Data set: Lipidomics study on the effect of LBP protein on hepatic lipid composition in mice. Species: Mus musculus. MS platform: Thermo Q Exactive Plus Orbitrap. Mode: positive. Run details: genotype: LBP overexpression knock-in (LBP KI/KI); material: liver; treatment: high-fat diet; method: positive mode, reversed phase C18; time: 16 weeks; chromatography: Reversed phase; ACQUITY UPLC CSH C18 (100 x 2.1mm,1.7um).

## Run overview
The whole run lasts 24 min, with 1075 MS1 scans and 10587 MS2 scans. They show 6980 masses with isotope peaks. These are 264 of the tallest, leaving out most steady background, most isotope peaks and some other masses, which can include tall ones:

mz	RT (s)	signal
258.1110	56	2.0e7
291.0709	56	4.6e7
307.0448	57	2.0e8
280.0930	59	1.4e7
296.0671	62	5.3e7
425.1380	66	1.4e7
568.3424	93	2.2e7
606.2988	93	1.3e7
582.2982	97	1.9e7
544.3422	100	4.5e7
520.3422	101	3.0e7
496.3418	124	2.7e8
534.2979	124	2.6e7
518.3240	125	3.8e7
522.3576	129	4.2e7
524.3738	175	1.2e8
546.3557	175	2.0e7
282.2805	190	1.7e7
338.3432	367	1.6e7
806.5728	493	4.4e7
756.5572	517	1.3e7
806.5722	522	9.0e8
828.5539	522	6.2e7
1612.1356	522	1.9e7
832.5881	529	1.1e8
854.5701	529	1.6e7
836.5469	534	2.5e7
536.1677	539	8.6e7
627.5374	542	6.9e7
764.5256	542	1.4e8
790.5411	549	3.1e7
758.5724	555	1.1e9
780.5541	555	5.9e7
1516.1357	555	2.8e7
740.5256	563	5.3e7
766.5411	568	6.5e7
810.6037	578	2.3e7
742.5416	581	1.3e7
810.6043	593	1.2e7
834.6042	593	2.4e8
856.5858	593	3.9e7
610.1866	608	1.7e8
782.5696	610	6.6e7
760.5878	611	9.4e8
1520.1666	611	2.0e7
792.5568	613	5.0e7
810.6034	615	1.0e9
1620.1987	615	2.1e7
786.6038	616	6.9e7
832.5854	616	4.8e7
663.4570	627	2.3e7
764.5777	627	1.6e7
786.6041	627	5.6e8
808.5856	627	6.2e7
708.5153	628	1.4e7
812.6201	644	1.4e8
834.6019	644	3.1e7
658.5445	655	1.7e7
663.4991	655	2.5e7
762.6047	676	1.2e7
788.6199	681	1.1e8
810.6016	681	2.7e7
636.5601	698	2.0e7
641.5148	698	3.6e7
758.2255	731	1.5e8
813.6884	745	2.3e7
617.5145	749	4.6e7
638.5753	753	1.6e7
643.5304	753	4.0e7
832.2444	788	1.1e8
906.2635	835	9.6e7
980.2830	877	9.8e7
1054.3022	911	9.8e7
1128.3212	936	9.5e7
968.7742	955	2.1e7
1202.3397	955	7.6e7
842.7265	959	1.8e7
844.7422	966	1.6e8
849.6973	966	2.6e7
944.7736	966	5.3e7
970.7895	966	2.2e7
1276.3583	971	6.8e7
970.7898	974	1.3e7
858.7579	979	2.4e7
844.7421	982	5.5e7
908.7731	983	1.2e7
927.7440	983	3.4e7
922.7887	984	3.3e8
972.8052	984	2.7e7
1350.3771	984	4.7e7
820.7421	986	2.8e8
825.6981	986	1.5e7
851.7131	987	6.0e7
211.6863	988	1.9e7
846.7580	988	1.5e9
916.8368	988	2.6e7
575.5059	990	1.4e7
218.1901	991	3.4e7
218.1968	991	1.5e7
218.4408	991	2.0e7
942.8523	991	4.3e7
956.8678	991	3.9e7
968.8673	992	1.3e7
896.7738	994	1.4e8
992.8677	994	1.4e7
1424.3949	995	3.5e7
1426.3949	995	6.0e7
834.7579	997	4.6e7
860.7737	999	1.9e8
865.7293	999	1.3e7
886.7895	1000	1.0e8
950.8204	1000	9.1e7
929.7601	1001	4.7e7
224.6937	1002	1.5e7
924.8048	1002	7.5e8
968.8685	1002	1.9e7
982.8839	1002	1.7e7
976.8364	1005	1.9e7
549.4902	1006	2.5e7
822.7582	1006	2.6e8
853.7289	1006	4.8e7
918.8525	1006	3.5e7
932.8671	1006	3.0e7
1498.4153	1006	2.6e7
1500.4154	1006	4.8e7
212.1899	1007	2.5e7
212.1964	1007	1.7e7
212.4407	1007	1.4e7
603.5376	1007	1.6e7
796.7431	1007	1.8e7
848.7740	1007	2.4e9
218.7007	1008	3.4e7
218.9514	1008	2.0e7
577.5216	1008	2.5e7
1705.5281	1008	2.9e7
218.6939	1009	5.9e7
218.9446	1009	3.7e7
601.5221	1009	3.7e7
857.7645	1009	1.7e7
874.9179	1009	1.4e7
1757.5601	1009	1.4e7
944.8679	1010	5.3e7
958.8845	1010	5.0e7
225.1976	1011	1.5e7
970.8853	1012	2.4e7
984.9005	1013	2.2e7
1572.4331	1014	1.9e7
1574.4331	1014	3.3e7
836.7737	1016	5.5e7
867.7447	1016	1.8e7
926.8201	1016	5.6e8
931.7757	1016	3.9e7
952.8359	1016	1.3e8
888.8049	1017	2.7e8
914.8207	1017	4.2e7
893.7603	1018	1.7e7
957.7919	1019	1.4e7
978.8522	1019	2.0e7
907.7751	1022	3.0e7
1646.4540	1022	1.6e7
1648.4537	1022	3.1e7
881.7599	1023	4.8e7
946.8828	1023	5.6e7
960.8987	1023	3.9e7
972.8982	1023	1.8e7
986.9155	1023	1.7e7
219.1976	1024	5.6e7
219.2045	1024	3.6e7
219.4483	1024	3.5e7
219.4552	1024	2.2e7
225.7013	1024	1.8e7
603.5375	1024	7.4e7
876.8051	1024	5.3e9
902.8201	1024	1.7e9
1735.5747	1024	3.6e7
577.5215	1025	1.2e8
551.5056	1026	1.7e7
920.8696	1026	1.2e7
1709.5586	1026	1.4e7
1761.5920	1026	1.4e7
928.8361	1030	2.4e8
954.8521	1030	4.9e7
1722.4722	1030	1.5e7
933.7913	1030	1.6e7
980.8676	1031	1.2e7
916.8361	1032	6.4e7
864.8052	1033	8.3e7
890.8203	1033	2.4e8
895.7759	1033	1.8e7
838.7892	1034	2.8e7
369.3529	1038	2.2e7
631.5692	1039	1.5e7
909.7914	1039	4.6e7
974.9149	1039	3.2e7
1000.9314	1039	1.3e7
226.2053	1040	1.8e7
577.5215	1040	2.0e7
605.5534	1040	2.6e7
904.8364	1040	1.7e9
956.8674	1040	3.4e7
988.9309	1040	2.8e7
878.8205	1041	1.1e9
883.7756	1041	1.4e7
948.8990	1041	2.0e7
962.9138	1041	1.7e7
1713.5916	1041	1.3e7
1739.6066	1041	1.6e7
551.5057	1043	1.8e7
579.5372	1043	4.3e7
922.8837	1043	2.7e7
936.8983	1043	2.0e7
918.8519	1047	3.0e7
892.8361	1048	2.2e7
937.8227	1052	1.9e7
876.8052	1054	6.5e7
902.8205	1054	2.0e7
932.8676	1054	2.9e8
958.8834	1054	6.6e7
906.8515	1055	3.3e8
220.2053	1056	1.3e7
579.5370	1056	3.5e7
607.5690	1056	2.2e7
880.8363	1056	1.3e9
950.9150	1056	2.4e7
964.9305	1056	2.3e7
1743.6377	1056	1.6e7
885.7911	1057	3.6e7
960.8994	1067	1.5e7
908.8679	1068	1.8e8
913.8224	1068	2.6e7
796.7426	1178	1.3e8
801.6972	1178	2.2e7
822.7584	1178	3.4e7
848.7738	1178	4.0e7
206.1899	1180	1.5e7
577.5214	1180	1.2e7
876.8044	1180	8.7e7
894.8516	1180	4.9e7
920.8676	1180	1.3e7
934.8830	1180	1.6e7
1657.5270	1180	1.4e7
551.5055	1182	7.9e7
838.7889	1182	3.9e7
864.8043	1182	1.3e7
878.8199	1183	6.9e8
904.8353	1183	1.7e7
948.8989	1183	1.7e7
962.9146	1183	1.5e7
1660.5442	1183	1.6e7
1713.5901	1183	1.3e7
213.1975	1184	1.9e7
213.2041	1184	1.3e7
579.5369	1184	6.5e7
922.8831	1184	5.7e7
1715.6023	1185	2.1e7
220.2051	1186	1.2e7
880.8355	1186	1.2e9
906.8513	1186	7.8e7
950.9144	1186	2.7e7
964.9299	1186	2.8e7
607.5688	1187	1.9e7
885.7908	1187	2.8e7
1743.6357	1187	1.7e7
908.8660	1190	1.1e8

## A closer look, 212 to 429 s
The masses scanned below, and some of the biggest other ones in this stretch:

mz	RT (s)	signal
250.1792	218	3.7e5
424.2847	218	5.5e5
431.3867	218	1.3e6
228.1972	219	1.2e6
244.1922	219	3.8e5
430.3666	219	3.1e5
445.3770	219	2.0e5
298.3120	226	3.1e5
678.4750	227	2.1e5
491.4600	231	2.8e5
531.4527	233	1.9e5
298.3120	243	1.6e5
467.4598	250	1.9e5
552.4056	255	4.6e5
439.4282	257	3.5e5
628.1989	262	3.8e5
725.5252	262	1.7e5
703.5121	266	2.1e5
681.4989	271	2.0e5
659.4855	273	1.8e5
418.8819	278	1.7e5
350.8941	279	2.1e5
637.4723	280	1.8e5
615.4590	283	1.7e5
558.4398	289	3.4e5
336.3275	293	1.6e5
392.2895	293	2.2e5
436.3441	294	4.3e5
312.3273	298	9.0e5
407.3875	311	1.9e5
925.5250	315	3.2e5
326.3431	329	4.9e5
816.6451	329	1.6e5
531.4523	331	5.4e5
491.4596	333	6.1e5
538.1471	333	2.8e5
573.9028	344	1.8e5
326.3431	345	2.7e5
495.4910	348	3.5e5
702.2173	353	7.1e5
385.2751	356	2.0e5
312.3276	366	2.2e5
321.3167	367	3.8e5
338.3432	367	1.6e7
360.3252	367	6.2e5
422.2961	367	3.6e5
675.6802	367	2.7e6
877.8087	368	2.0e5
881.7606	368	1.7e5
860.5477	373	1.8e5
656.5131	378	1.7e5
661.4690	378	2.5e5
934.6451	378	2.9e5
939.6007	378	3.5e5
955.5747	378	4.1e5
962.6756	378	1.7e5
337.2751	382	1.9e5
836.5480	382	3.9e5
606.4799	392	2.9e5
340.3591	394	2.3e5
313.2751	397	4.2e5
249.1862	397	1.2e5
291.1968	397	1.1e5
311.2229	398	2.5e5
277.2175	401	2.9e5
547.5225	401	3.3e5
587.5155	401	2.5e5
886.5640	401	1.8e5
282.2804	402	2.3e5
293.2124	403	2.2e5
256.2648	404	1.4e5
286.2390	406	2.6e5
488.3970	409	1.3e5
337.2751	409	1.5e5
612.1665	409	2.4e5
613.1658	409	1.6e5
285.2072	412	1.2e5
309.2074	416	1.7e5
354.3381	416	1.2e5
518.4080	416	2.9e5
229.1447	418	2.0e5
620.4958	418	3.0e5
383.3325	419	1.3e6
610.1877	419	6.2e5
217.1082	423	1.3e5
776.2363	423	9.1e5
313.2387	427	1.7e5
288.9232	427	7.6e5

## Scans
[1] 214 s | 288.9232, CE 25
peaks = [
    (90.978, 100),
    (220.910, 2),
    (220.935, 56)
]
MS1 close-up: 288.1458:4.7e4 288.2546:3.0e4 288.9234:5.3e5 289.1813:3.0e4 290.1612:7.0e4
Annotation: Reads as inorganic or metal-containing ion. This scan alone may not settle the call.

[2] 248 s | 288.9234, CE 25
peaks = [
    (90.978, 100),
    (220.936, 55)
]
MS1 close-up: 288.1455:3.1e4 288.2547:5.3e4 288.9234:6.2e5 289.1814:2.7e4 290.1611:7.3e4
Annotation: Reads as inorganic or metal-containing ion.

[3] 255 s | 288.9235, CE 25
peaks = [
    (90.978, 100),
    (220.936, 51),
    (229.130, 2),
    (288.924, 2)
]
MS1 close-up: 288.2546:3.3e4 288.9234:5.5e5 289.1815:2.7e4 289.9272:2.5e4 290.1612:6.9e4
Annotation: Reads as inorganic or metal-containing ion.

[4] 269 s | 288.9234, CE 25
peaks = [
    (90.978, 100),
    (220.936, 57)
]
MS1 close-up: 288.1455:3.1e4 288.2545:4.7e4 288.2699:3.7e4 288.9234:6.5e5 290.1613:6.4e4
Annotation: Reads as inorganic or metal-containing ion.

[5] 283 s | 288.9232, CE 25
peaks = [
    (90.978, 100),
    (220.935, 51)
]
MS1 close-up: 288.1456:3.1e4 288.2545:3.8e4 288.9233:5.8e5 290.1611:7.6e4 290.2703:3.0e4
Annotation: Reads as inorganic or metal-containing ion. This scan alone may not settle the call.

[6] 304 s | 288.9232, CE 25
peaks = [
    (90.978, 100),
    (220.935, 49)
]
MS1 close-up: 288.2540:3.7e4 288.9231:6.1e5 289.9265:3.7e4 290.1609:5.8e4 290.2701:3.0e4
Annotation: Reads as inorganic or metal-containing ion.

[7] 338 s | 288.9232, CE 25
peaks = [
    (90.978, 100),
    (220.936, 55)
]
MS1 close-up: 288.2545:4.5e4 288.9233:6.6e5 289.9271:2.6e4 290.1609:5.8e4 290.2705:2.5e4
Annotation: Reads as inorganic or metal-containing ion.

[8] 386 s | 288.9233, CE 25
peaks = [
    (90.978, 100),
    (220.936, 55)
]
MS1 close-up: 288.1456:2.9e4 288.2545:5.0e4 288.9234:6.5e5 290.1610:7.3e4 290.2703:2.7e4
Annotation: Reads as inorganic or metal-containing ion.

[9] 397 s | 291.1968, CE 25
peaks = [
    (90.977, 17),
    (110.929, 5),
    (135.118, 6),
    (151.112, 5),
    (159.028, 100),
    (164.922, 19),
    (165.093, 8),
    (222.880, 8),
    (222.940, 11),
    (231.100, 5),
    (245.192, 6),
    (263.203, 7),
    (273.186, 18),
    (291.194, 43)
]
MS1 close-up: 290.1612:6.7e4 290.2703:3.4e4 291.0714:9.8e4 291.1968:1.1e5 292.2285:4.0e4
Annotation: Ion formula C18H27O3+; adduct and structure open. This ion alone may not settle the call. Some main peaks are unassigned, so the spectrum may be mixed. The spectrum may be mixed.

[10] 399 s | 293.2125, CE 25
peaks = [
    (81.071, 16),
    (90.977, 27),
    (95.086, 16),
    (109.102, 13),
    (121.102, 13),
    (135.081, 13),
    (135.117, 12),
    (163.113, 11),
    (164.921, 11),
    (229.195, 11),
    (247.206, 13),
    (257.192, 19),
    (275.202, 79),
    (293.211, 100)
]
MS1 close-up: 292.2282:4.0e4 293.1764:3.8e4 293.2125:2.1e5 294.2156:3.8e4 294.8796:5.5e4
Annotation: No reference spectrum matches. No confident formula. Losses from the precursor: H2O to 275.202, 2 H2O to 257.192. By mass alone: 163.113 C11H15O+, 135.117 C10H15+, 121.102 C9H13+, 109.102 C8H13+, 95.086 C7H11+, 81.071 C6H9+.

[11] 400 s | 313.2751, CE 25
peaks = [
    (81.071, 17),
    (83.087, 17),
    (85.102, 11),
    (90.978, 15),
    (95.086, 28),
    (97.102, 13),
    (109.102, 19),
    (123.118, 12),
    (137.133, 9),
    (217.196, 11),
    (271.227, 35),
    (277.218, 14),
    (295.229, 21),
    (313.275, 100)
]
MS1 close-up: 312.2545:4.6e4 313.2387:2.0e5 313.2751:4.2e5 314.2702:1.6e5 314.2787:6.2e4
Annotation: Ion formula C19H37O3+; adduct and structure open. May be an in-source fragment.
Annotated peaks:
- 81.071: C6H9+
- 83.087: C6H11+
- 85.102: C6H13+
- 95.086: C7H11+
- 97.102: C7H13+
- 109.102: C8H13+
- 123.118: C9H15+
- 137.133: C10H17+
- 217.196: C16H25+
- 313.275: precursor

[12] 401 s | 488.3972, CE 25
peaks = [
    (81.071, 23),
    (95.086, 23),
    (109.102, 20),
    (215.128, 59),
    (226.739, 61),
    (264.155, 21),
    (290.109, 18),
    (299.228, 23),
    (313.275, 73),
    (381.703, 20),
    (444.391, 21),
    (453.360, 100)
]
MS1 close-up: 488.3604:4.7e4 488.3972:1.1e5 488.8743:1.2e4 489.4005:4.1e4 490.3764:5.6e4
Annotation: Ion formula probably C27H54NO6+.
Annotated peaks:
- 81.071: C6H9+
- 95.086: C7H11+
- 109.102: C8H13+
- 313.275: C19H37O3+
- 453.360: C27H49O5+ (loss of H2O + NH3)

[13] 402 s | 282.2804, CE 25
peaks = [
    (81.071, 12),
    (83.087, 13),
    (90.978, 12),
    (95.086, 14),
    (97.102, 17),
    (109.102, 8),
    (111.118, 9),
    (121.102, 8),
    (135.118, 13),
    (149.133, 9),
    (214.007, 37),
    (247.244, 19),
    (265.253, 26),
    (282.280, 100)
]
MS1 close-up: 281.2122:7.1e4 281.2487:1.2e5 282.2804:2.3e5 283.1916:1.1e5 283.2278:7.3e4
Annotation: Ion formula C18H36NO+; adduct and structure open. Class: Fatty Acyls.
Annotated peaks:
- 81.071: C6H9+
- 83.087: C6H11+
- 95.086: C7H11+
- 97.102: C7H13+
- 109.102: C8H13+
- 111.118: C8H15+
- 121.102: C9H13+
- 135.118: C10H15+
- 149.133: C11H17+
- 247.244: C18H31+ (loss of H2O + NH3)
- 282.280: precursor

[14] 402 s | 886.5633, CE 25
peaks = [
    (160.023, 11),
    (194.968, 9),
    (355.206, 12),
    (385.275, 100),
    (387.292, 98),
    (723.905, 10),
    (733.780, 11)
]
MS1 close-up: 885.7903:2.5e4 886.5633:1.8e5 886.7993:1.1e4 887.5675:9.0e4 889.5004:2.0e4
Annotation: Ion formula probably C50H81NO10P+.
Annotated peaks:
- 355.206: C19H32O4P+
- 385.275: C18H42O6P+
- 387.292: C25H39O3+

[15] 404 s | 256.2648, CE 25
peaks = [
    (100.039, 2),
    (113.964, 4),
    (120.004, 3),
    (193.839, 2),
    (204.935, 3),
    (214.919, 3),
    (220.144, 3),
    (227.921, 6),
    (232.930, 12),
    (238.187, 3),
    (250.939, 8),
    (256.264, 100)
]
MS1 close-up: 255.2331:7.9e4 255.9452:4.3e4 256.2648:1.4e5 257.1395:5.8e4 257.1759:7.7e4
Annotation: Ion formula C16H34NO+; adduct and structure open. May be an in-source fragment.

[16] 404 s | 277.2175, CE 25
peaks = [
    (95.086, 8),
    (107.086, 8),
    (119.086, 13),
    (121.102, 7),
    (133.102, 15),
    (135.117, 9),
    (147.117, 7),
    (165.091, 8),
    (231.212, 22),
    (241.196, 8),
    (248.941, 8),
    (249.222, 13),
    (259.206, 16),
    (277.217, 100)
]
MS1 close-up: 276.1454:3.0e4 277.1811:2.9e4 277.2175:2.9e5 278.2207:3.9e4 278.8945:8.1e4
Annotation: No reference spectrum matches. No confident formula. Losses from the precursor: CH2O2 to 231.212. By mass alone: 133.102 C10H13+, 121.102 C9H13+, 107.086 C8H11+, 95.086 C7H11+.

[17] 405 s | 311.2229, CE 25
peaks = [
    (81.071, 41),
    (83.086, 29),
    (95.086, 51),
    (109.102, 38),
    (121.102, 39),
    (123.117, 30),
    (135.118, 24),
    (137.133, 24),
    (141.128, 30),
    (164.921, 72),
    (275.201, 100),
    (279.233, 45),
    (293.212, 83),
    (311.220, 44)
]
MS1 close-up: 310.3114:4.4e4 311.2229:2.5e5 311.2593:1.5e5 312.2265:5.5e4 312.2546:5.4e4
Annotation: Ion formula C18H31O4+; adduct and structure open. The spectrum may be mixed.
Annotated peaks:
- 81.071: C6H9+
- 83.086: C6H11+
- 95.086: C7H11+
- 109.102: C8H13+
- 121.102: C9H13+
- 123.117: C9H15+
- 135.118: C10H15+
- 137.133: C10H17+
- 141.128: C9H17O+

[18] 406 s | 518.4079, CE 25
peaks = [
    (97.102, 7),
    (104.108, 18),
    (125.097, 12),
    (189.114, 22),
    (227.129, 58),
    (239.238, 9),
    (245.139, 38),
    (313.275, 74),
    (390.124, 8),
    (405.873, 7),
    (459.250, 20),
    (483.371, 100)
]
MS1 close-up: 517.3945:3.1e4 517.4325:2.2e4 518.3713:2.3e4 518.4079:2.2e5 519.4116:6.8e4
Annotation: Ion formula probably C28H56NO7+.
Annotated peaks:
- 97.102: C7H13+
- 125.097: C8H13O+
- 189.114: C9H17O4+
- 245.139: C12H21O5+
- 483.371: C28H51O6+ (loss of H2O + NH3)

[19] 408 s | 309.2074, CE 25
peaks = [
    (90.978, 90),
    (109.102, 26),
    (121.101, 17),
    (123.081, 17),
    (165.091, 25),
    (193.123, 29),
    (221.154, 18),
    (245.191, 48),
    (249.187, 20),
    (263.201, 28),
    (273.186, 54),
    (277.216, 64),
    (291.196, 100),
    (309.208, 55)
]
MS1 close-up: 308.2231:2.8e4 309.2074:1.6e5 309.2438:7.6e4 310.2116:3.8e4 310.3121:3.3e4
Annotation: Ion formula probably C18H29O4+. The call may need more than this one scan.

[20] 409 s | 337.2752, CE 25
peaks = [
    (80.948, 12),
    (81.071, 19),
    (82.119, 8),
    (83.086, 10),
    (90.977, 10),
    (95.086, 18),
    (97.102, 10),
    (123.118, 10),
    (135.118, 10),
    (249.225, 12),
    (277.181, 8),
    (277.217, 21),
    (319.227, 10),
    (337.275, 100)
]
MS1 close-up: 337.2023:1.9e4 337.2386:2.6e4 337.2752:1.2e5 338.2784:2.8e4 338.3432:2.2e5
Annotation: Ion formula probably C21H37O3+.
Annotated peaks:
- 81.071: C6H9+
- 83.086: C6H11+
- 95.086: C7H11+
- 97.102: C7H13+
- 123.118: C9H15+
- 135.118: C10H15+
- 277.217: C18H29O2+ (loss of C3H8O)
- 337.275: precursor

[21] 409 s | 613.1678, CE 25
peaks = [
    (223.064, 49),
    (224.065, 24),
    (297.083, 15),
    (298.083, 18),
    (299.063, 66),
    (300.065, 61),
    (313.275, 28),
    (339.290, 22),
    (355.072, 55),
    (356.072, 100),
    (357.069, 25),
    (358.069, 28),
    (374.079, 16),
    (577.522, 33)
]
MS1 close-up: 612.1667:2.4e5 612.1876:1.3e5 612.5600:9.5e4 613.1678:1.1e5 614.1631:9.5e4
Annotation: Reads as siloxane background ion.

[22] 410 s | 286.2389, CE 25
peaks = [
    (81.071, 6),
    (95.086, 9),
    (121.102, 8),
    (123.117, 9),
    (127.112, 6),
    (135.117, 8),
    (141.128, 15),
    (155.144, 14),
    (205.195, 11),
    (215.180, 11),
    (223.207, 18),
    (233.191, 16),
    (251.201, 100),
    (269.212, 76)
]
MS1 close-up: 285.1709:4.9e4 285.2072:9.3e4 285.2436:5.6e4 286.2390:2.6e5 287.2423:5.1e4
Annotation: Ion C16H32NO3+, likely [M+NH4]+ of C16H28O3; structure open.
Annotated peaks:
- 81.071: C6H9+
- 95.086: C7H11+
- 121.102: C9H13+
- 123.117: C9H15+
- 127.112: C8H15O+
- 135.117: C10H15+
- 141.128: C9H17O+
- 155.144: C10H19O+
- 223.207: C15H27O+ (loss of CH5NO2)
- 233.191: C16H25O+ (loss of 2 H2O + NH3)
- 269.212: C16H29O3+ (loss of NH3)

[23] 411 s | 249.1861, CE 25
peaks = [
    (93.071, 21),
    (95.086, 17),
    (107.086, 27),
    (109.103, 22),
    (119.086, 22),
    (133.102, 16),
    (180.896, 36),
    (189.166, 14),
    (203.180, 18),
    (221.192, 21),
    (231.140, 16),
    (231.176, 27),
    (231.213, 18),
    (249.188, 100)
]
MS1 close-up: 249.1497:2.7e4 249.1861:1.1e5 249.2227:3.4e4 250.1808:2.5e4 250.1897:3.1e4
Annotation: Ion formula C16H25O2+; adduct and structure open.
Annotated peaks:
- 93.071: C7H9+
- 95.086: C7H11+
- 107.086: C8H11+
- 109.103: C8H13+
- 119.086: C9H11+
- 133.102: C10H13+
- 189.166: C14H21+ (loss of C2H4O2)
- 203.180: C15H23+ (loss of CH2O2)
- 221.192: C15H25O+ (loss of CO)
- 231.176: C16H23O+ (loss of H2O)
- 249.188: precursor

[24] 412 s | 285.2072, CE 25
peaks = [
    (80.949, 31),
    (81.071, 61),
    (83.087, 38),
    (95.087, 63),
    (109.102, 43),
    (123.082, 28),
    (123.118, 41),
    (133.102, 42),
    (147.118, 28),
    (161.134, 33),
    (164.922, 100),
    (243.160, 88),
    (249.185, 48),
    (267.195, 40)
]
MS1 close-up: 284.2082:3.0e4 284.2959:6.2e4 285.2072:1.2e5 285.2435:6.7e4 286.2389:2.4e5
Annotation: Ion formula C16H29O4+; adduct and structure open. The spectrum may be mixed.
Annotated peaks:
- 81.071: C6H9+
- 83.087: C6H11+
- 95.087: C7H11+
- 109.102: C8H13+
- 123.082: C8H11O+
- 123.118: C9H15+
- 133.102: C10H13+
- 147.118: C11H15+
- 243.160: C13H23O4+ (loss of C3H6)

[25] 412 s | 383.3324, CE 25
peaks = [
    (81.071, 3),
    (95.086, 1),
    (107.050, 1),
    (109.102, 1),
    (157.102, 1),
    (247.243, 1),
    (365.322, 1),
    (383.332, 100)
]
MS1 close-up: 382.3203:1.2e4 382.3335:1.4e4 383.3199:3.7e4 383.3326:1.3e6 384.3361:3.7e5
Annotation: [M+H]+ of C27H42O; best candidate, uncertain: 3,5-cholestadien-7-one, CC(C)CCCC(C)C1CCC2C3C(=O)C=C4C=CCCC4(C)C3CCC12C. Class: Steroids and steroid derivatives.
Structure candidates, most likely first:
- 3,5-cholestadien-7-one, CC(C)CCCC(C)C1CCC2C3C(=O)C=C4C=CCCC4(C)C3CCC12C as [M+H]+, p=0.51
- CC(C)CCCC(C)C1CCC2C3=CC=C4CC(=O)CCC4(C)C3CCC21C as [M+H]+, p=0.13
- 7-Oxocholesterol, CC(C)CCCC(C)C1CCC2C3C(=O)C=C4CC(O)CCC4(C)C3CCC12C as [M+H-H2O]+, p=0.04
- CC(C)CCCC(C)C1CCC2C3C(C=O)=C4C=CCCC4(C)C3CCC12C as [M+H]+, p=0.04
- not listed, p=0.28
Annotated peaks:
- 81.071: C6H9+
- 95.086: C7H11+
- 107.050: C7H7O+
- 109.102: C8H13+
- 157.102: C12H13+
- 247.243: C18H31+
- 383.332: precursor

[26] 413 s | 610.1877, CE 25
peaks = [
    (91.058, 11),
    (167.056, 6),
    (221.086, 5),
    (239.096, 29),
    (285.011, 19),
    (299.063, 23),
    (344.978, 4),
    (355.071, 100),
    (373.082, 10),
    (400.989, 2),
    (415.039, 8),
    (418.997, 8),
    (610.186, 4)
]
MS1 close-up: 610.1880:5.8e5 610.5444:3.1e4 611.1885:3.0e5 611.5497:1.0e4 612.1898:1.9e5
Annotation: Reads as siloxane background ion.

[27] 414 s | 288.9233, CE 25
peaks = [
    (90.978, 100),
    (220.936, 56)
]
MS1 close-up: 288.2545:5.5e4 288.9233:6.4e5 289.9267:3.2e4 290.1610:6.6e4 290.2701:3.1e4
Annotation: Reads as inorganic or metal-containing ion.

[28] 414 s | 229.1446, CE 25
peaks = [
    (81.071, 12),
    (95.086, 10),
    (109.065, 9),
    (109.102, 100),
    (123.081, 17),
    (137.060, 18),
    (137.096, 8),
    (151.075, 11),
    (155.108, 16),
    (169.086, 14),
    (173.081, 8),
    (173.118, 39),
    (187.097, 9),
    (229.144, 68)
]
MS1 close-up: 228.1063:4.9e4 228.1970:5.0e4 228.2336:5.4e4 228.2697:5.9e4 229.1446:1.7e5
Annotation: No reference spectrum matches. Candidate ion formulas, none certain: C12H21O4+ 0.75. The first would be C12H20O4 as [M+H]+. Under C12H21O4+: fragment formulas: 187.097 C9H15O4+, 173.118 C9H17O3+, 173.081 C8H13O4+, 155.108 C9H15O2+, 137.096 C9H13O+, 123.081 C8H11O+, 109.102 C8H13+, 109.065 C7H9O+, 95.086 C7H11+, 81.071 C6H9+.

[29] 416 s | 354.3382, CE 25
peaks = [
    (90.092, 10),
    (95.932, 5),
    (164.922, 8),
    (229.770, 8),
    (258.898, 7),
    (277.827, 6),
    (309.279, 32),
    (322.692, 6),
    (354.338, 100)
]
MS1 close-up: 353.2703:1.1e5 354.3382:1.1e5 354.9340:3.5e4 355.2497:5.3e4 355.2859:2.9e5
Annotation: Ion formula C22H44NO2+; adduct and structure open. This scan alone may not settle the call.

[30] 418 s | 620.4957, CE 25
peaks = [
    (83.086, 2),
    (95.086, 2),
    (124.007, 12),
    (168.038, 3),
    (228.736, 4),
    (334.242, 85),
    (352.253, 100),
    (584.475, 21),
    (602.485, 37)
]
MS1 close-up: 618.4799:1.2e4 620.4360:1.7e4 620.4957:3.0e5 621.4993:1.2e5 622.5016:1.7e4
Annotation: Ion formula C34H70NO6S+; adduct and structure open.

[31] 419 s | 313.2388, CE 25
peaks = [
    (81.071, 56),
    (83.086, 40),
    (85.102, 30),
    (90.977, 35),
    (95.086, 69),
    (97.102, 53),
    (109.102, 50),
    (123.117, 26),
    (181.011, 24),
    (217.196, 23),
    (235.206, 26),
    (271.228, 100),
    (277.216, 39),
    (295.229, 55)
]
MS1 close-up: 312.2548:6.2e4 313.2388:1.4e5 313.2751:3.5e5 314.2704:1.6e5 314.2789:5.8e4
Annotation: Ion formula C18H33O4+; adduct and structure open. The spectrum may be mixed.
Annotated peaks:
- 81.071: C6H9+
- 83.086: C6H11+
- 85.102: C6H13+
- 95.086: C7H11+
- 97.102: C7H13+
- 109.102: C8H13+
- 123.117: C9H15+
- 217.196: C16H25+
- 295.229: C18H31O3+ (loss of H2O)

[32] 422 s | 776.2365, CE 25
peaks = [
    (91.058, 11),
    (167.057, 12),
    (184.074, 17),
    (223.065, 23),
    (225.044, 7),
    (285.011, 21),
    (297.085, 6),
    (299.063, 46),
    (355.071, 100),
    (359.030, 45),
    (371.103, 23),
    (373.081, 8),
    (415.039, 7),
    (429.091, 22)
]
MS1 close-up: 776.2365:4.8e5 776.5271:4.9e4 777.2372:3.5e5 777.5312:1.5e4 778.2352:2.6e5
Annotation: Reads as siloxane background ion.

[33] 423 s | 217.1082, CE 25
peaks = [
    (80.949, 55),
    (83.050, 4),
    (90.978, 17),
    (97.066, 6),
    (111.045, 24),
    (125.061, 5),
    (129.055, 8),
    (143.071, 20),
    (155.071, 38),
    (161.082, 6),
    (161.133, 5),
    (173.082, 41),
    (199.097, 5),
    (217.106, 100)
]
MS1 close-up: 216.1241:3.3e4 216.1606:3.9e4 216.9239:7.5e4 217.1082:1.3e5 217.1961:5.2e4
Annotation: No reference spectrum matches. No confident formula. By mass alone: 143.071 C7H11O3+, 125.061 C7H9O2+, 111.045 C6H7O2+, 97.066 C6H9O+, 83.050 C5H7O+. The spectrum may be mixed.

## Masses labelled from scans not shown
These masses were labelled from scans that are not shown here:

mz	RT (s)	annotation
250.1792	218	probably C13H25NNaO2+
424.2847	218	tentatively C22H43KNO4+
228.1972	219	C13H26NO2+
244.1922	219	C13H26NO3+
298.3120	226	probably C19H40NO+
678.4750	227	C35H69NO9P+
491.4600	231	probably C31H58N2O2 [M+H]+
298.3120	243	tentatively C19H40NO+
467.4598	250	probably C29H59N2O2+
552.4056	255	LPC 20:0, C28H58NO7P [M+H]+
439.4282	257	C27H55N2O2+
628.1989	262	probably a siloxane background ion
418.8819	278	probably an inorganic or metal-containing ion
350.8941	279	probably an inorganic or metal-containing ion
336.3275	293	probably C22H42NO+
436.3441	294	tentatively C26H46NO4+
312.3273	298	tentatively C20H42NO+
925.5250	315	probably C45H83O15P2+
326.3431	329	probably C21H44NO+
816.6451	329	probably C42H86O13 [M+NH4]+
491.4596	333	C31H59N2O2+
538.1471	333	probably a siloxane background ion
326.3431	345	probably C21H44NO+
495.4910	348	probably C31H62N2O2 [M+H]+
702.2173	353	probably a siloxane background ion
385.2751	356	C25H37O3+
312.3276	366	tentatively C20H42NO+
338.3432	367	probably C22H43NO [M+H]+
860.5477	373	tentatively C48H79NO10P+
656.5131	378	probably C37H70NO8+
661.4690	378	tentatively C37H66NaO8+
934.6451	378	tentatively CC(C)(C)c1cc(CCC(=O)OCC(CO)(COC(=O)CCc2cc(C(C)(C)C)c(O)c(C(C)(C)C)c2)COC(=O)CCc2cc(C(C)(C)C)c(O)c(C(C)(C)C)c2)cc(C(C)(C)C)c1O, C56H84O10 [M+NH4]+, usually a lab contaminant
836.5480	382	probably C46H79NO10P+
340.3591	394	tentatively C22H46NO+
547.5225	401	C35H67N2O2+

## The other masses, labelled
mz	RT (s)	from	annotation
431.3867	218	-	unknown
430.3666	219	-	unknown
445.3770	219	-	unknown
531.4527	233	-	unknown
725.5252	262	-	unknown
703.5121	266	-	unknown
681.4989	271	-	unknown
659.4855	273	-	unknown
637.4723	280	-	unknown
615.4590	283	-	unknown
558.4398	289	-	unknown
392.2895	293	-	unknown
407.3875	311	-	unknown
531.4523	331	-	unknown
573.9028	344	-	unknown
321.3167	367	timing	probably [M+H-NH3]+ of the molecule that gives 338.3432 (C22H43NO)
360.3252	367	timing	probably [M+Na]+ of the molecule that gives 338.3432 (C22H43NO)
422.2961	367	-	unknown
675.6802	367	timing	probably [2M+H]+ of the molecule that gives 338.3432 (C22H43NO)
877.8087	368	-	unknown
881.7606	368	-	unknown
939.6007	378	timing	probably [M+Na]+ of the molecule that gives 934.6451 (C56H84O10), usually a lab contaminant
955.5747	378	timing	probably [M+K]+ of the molecule that gives 934.6451 (C56H84O10), usually a lab contaminant
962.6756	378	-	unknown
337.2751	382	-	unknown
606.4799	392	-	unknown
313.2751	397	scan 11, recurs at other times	C19H37O3+ (perhaps background, or a peak's tail)
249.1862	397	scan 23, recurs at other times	C16H25O2+ (perhaps background, or a peak's tail)
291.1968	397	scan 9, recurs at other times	probably C18H27O3+ (the spectrum may be mixed) (perhaps background, or a peak's tail)
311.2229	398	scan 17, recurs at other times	C18H31O4+ (the spectrum may be mixed) (perhaps background, or a peak's tail)
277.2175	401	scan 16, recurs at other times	unknown (perhaps background, or a peak's tail)
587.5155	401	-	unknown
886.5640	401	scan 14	tentatively C50H81NO10P+
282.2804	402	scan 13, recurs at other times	C18H36NO+ (perhaps background, or a peak's tail)
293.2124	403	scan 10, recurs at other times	unknown (perhaps background, or a peak's tail)
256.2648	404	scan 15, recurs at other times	probably C16H34NO+ (perhaps background, or a peak's tail)
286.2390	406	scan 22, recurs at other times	probably C16H28O3 [M+NH4]+ (perhaps background, or a peak's tail)
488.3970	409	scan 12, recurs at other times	tentatively C27H54NO6+ (perhaps background, or a peak's tail)
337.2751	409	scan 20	tentatively C21H37O3+
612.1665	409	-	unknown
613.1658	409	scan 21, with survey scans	probably an isotope peak of 612.1665
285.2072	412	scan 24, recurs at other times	C16H29O4+ (the spectrum may be mixed) (perhaps background, or a peak's tail)
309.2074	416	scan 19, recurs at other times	tentatively C18H29O4+ (perhaps background, or a peak's tail)
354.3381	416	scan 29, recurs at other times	probably C22H44NO2+ (perhaps background, or a peak's tail)
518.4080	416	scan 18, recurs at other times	tentatively C28H56NO7+ (perhaps background, or a peak's tail)
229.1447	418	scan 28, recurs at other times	unknown (perhaps background, or a peak's tail)
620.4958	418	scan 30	probably C34H70NO6S+
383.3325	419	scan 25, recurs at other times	tentatively 3,5-cholestadien-7-one, C27H42O [M+H]+ (perhaps background, or a peak's tail)
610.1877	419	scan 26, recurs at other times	probably a siloxane background ion (perhaps background, or a peak's tail)
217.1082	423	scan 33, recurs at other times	unknown (perhaps background, or a peak's tail)
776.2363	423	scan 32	probably a siloxane background ion
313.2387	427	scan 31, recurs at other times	C18H33O4+ (the spectrum may be mixed) (perhaps background, or a peak's tail)
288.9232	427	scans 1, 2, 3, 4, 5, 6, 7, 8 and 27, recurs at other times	probably an inorganic or metal-containing ion (perhaps background, or a peak's tail)

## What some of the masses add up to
- At 367 s, 4 masses probably come from one molecule, C22H43NO: 338.3432 [M+H]+, 360.3252 [M+Na]+, 675.6802 [2M+H]+ and 321.3167 [M+H-NH3]+.
- At 378 s, 3 masses probably come from one molecule, tentatively CC(C)(C)c1cc(CCC(=O)OCC(CO)(COC(=O)CCc2cc(C(C)(C)C)c(O)c(C(C)(C)C)c2)COC(=O)CCc2cc(C(C)(C)C)c(O)c(C(C)(C)C)c2)cc(C(C)(C)C)c1O (C56H84O10), usually a lab contaminant: 934.6451 [M+NH4]+, 939.6007 [M+Na]+ and 955.5747 [M+K]+.